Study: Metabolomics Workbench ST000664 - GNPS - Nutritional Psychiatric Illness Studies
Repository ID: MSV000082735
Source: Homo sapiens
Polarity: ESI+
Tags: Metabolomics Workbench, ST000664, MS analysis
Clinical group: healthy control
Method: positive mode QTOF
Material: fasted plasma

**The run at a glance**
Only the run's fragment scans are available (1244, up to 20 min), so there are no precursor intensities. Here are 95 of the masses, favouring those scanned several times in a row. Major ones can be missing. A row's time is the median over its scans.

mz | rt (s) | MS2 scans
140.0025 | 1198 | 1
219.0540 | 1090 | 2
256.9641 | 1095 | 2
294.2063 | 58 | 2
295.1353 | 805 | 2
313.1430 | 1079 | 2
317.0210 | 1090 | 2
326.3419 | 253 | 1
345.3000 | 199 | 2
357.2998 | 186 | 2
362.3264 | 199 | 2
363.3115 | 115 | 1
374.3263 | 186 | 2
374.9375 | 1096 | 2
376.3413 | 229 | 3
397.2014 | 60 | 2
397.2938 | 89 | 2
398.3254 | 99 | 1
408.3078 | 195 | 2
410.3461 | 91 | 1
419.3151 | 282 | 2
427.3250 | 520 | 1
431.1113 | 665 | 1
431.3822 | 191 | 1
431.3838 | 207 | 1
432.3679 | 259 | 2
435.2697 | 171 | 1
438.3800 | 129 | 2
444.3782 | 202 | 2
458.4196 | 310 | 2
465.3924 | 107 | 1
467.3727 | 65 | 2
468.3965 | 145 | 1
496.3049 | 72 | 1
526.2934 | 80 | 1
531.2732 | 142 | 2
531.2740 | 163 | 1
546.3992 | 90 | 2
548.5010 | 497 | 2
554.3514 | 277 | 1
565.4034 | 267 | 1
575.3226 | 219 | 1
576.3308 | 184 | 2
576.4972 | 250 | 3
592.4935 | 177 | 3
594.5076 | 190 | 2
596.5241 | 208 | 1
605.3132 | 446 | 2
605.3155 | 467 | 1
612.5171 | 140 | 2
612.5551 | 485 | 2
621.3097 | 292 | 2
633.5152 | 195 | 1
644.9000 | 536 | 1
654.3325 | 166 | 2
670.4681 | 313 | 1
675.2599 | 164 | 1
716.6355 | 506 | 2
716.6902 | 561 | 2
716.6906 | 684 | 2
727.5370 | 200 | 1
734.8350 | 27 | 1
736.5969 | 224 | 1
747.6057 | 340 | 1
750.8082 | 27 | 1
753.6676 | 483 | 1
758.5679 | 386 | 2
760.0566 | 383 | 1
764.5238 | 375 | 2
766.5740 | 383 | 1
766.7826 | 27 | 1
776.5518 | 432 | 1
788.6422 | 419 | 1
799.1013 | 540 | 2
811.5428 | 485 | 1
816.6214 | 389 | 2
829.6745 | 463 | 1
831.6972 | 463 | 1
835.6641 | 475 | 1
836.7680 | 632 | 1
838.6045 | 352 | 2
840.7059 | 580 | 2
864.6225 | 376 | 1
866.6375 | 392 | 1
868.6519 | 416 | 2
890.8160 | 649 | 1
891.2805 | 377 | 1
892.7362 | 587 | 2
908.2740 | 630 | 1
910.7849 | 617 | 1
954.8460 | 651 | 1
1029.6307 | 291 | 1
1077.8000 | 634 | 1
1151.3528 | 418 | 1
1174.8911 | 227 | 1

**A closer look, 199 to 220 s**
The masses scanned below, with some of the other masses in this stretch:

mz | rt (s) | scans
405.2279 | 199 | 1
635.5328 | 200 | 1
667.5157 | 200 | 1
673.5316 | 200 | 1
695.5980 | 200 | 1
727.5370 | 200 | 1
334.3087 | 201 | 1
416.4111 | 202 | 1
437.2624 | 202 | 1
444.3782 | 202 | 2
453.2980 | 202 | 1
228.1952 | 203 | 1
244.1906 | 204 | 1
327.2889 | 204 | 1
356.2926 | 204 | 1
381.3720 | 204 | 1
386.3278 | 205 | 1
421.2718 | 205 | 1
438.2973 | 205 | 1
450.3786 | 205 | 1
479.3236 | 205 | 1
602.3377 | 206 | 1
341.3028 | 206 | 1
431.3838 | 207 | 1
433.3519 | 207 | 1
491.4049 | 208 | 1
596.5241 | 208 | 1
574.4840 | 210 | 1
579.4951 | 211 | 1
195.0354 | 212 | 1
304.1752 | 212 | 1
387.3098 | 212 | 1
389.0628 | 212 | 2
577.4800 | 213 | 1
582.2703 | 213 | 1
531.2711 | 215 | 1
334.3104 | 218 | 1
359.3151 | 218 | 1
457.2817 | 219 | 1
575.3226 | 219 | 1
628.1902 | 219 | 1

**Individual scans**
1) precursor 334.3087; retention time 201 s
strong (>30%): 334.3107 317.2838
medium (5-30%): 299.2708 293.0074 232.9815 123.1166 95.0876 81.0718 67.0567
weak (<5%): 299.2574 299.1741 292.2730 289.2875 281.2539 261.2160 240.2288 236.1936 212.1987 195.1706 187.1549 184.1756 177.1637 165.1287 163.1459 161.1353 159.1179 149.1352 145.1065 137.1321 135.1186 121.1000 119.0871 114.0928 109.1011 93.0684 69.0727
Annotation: Ion formula C22H40NO+; adduct and structure open. A better scan would help confirm this.
Peak assignments: m/z 109.1011 C8H13+ | m/z 123.1166 C9H15+ | m/z 137.1321 C10H17+ | m/z 177.1637 C13H21+ | m/z 317.2838 C22H37O+ | m/z 334.3107 precursor

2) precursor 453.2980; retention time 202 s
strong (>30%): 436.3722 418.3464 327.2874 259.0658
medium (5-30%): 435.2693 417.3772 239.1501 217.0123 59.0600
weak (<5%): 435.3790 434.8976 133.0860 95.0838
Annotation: Tentative composition C22H46O7P+. A better scan would help confirm this.

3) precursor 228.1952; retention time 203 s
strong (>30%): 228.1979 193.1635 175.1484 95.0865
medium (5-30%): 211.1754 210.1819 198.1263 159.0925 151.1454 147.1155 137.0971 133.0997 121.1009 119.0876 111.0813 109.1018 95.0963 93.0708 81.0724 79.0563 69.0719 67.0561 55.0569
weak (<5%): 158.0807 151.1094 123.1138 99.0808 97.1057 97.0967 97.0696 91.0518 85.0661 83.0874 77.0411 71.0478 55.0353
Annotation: Ion formula C13H26NO2+; adduct and structure open. A better scan would help confirm this.

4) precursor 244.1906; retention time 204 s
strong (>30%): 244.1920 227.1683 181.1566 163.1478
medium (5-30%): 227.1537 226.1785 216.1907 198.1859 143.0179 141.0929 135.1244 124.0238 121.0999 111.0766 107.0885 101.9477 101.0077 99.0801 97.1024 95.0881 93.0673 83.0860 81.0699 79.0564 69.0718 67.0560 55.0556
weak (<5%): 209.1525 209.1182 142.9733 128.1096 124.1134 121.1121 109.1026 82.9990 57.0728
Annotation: Tentative composition C13H26NO3+. A better scan would help confirm this.

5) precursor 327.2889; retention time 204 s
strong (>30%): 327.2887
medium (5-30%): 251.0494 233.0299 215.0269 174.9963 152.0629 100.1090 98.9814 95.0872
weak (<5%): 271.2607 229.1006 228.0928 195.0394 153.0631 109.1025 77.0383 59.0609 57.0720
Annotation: Small ions: 109.1025 C8H13+, 77.0383 C6H5+, 59.0609 C2H7N2+. No confident formula. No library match.

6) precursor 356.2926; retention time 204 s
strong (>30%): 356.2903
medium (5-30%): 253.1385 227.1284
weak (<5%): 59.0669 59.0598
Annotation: Tentative composition C22H39NNaO+. Another ion of the same compound would help confirm this.

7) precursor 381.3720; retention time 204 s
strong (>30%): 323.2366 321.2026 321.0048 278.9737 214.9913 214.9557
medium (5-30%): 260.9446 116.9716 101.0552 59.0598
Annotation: Tentative composition C25H49O2+. A better scan would help confirm this. Some main peaks are unassigned, so the spectrum may be mixed.

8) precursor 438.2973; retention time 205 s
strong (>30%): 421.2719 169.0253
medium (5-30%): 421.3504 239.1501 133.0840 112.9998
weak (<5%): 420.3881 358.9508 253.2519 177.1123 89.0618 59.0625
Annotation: Tentative composition C21H45NO6P+. This spectrum alone may not be enough to confirm it.
Peak assignments: m/z 112.9998 CH6O4P+ | m/z 169.0253 C4H10O5P+ | m/z 421.2719 C21H42O6P+

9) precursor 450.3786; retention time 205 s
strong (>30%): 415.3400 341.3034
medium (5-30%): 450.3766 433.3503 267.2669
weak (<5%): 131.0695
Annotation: Tentatively 3-(2,3-Dihydroxypropoxy)-2-hydroxypropyl stearate, CCCCCCCCCCCCCCCCCC(=O)OCC(O)COCC(O)CO or a related isomer (C24H48O6, [M+NH4]+).
Peak assignments: m/z 341.3034 C21H41O3+ | m/z 415.3400 C24H47O5+ | m/z 433.3503 C24H49O6+ | m/z 450.3766 precursor

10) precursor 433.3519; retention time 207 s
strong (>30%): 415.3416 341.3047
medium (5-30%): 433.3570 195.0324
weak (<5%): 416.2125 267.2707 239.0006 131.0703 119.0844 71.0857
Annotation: Comes out with scan 9, and the two masses fit one molecule, C24H48O6, as [M+NH4]+ there and [M+H]+ here. Tentatively 3-(2,3-Dihydroxypropoxy)-2-hydroxypropyl stearate, CCCCCCCCCCCCCCCCCC(=O)OCC(O)COCC(O)CO or a related isomer (C24H48O6, [M+H]+).
Peak assignments: m/z 341.3047 C21H41O3+ | m/z 415.3416 C24H47O5+ | m/z 433.3570 precursor

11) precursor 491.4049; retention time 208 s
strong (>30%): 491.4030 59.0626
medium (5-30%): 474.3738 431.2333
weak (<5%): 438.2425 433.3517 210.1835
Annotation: Ion formula C26H55N2O6+; adduct and structure open. Another ion of the same compound would help confirm this.

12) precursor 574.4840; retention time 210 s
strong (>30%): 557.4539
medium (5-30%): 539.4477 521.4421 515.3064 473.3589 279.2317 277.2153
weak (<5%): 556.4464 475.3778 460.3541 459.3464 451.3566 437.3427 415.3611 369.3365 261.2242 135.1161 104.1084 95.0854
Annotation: Tentative composition C36H64NO4+.
Peak assignments: m/z 277.2153 C18H29O2+ | m/z 279.2317 C18H31O2+ | m/z 539.4477 C36H59O3+ | m/z 557.4539 C36H61O4+

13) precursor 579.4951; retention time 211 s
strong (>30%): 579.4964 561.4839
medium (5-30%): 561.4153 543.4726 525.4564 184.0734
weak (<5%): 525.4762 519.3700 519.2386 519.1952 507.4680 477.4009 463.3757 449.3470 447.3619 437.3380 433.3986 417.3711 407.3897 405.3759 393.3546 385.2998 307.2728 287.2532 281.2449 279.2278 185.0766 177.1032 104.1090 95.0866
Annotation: Tentative composition C36H67O5+. Another ion of the same compound would help confirm this.

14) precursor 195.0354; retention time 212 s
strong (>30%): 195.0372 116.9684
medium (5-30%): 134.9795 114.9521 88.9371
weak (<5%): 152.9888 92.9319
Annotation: Reads as inorganic or metal-containing ion.

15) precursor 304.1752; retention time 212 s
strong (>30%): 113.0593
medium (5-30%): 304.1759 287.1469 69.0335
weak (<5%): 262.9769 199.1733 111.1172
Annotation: [M+NH4]+ of C14H22O6, probably C=C(C)C(=O)OCCOCCOCCOC(=O)C(=C)C.
Ranked candidates for C14H22O6 [M+NH4]+: C=C(C)C(=O)OCCOCCOCCOC(=O)C(=C)C 0.79 | other 0.21
Peak assignments: m/z 69.0335 C4H5O+ (*C(=O)C(=C)C) | m/z 113.0593 C6H9O2+ (*CCOC(=O)C(=C)C) | m/z 304.1759 precursor

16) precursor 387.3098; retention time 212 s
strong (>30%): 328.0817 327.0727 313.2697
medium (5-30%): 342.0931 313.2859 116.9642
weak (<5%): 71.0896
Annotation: Tentative composition C22H43O5+. A better scan would help confirm this.

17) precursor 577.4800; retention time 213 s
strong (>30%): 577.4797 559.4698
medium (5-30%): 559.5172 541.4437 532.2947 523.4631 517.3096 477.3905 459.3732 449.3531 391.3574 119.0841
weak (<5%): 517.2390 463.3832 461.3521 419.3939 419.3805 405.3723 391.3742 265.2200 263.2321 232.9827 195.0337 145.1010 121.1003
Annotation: Tentative composition C36H65O5+.
Peak assignments: m/z 391.3574 C26H47O2+ | m/z 559.4698 C36H63O4+ | m/z 577.4797 precursor

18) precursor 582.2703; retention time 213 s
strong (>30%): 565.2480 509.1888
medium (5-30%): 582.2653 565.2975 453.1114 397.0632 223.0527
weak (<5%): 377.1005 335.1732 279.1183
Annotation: Tentative composition C29H46NO7P2+.
Peak assignments: m/z 223.0527 C11H12O3P+ | m/z 397.0632 C17H19O7P2+ | m/z 509.1888 C25H35O7P2+ | m/z 565.2480 C29H43O7P2+

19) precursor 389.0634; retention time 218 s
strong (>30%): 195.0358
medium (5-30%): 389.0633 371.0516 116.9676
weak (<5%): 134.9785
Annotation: Possibly a dimer of the ion at 195.0358. No confident formula. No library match.

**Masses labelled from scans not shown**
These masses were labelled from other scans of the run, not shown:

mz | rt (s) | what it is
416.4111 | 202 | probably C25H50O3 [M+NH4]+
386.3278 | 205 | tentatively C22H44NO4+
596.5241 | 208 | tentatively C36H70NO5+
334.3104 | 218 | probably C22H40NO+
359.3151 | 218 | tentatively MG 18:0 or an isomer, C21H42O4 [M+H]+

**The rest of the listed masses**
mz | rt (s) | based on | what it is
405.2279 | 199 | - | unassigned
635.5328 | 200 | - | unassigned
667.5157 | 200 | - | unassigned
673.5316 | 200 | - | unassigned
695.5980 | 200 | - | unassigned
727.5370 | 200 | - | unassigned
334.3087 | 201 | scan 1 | probably C22H40NO+
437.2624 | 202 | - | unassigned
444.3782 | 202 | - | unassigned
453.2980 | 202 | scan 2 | tentatively C22H46O7P+
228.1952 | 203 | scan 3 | probably C13H26NO2+
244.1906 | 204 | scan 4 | tentatively C13H26NO3+
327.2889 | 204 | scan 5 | unassigned
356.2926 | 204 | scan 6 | tentatively C22H39NNaO+
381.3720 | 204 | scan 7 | tentatively C25H49O2+ (the spectrum may be mixed)
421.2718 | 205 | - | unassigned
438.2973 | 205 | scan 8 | tentatively C21H45NO6P+
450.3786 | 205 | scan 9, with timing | probably [M+NH4]+ of the molecule that gives 433.3519 (C24H48O6), usually a lab contaminant
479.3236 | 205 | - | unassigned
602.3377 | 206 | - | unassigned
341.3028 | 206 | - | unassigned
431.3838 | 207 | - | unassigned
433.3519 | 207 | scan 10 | tentatively 3-(2,3-Dihydroxypropoxy)-2-hydroxypropyl stearate or an isomer, C24H48O6 [M+H]+, usually a lab contaminant
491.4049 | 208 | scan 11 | probably C26H55N2O6+
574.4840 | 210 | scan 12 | tentatively C36H64NO4+
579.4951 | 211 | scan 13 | tentatively C36H67O5+
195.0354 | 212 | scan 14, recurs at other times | probably an inorganic or metal-containing ion (perhaps background, or a peak's tail)
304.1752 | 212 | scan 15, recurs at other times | likely C=C(C)C(=O)OCCOCCOCCOC(=O)C(=C)C, C14H22O6 [M+NH4]+, usually a lab contaminant (perhaps background, or a peak's tail)
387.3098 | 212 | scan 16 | tentatively C22H43O5+
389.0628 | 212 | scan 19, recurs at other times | unassigned (perhaps background, or a peak's tail)
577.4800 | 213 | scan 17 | tentatively C36H65O5+
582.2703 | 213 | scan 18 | tentatively C29H46NO7P2+
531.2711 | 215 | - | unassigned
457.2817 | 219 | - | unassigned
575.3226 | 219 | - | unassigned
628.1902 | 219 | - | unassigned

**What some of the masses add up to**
- At 207 s, 2 masses probably come from one molecule, tentatively 3-(2,3-Dihydroxypropoxy)-2-hydroxypropyl stearate or an isomer (C24H48O6), usually a lab contaminant: 433.3519 [M+H]+ and 450.3786 [M+NH4]+.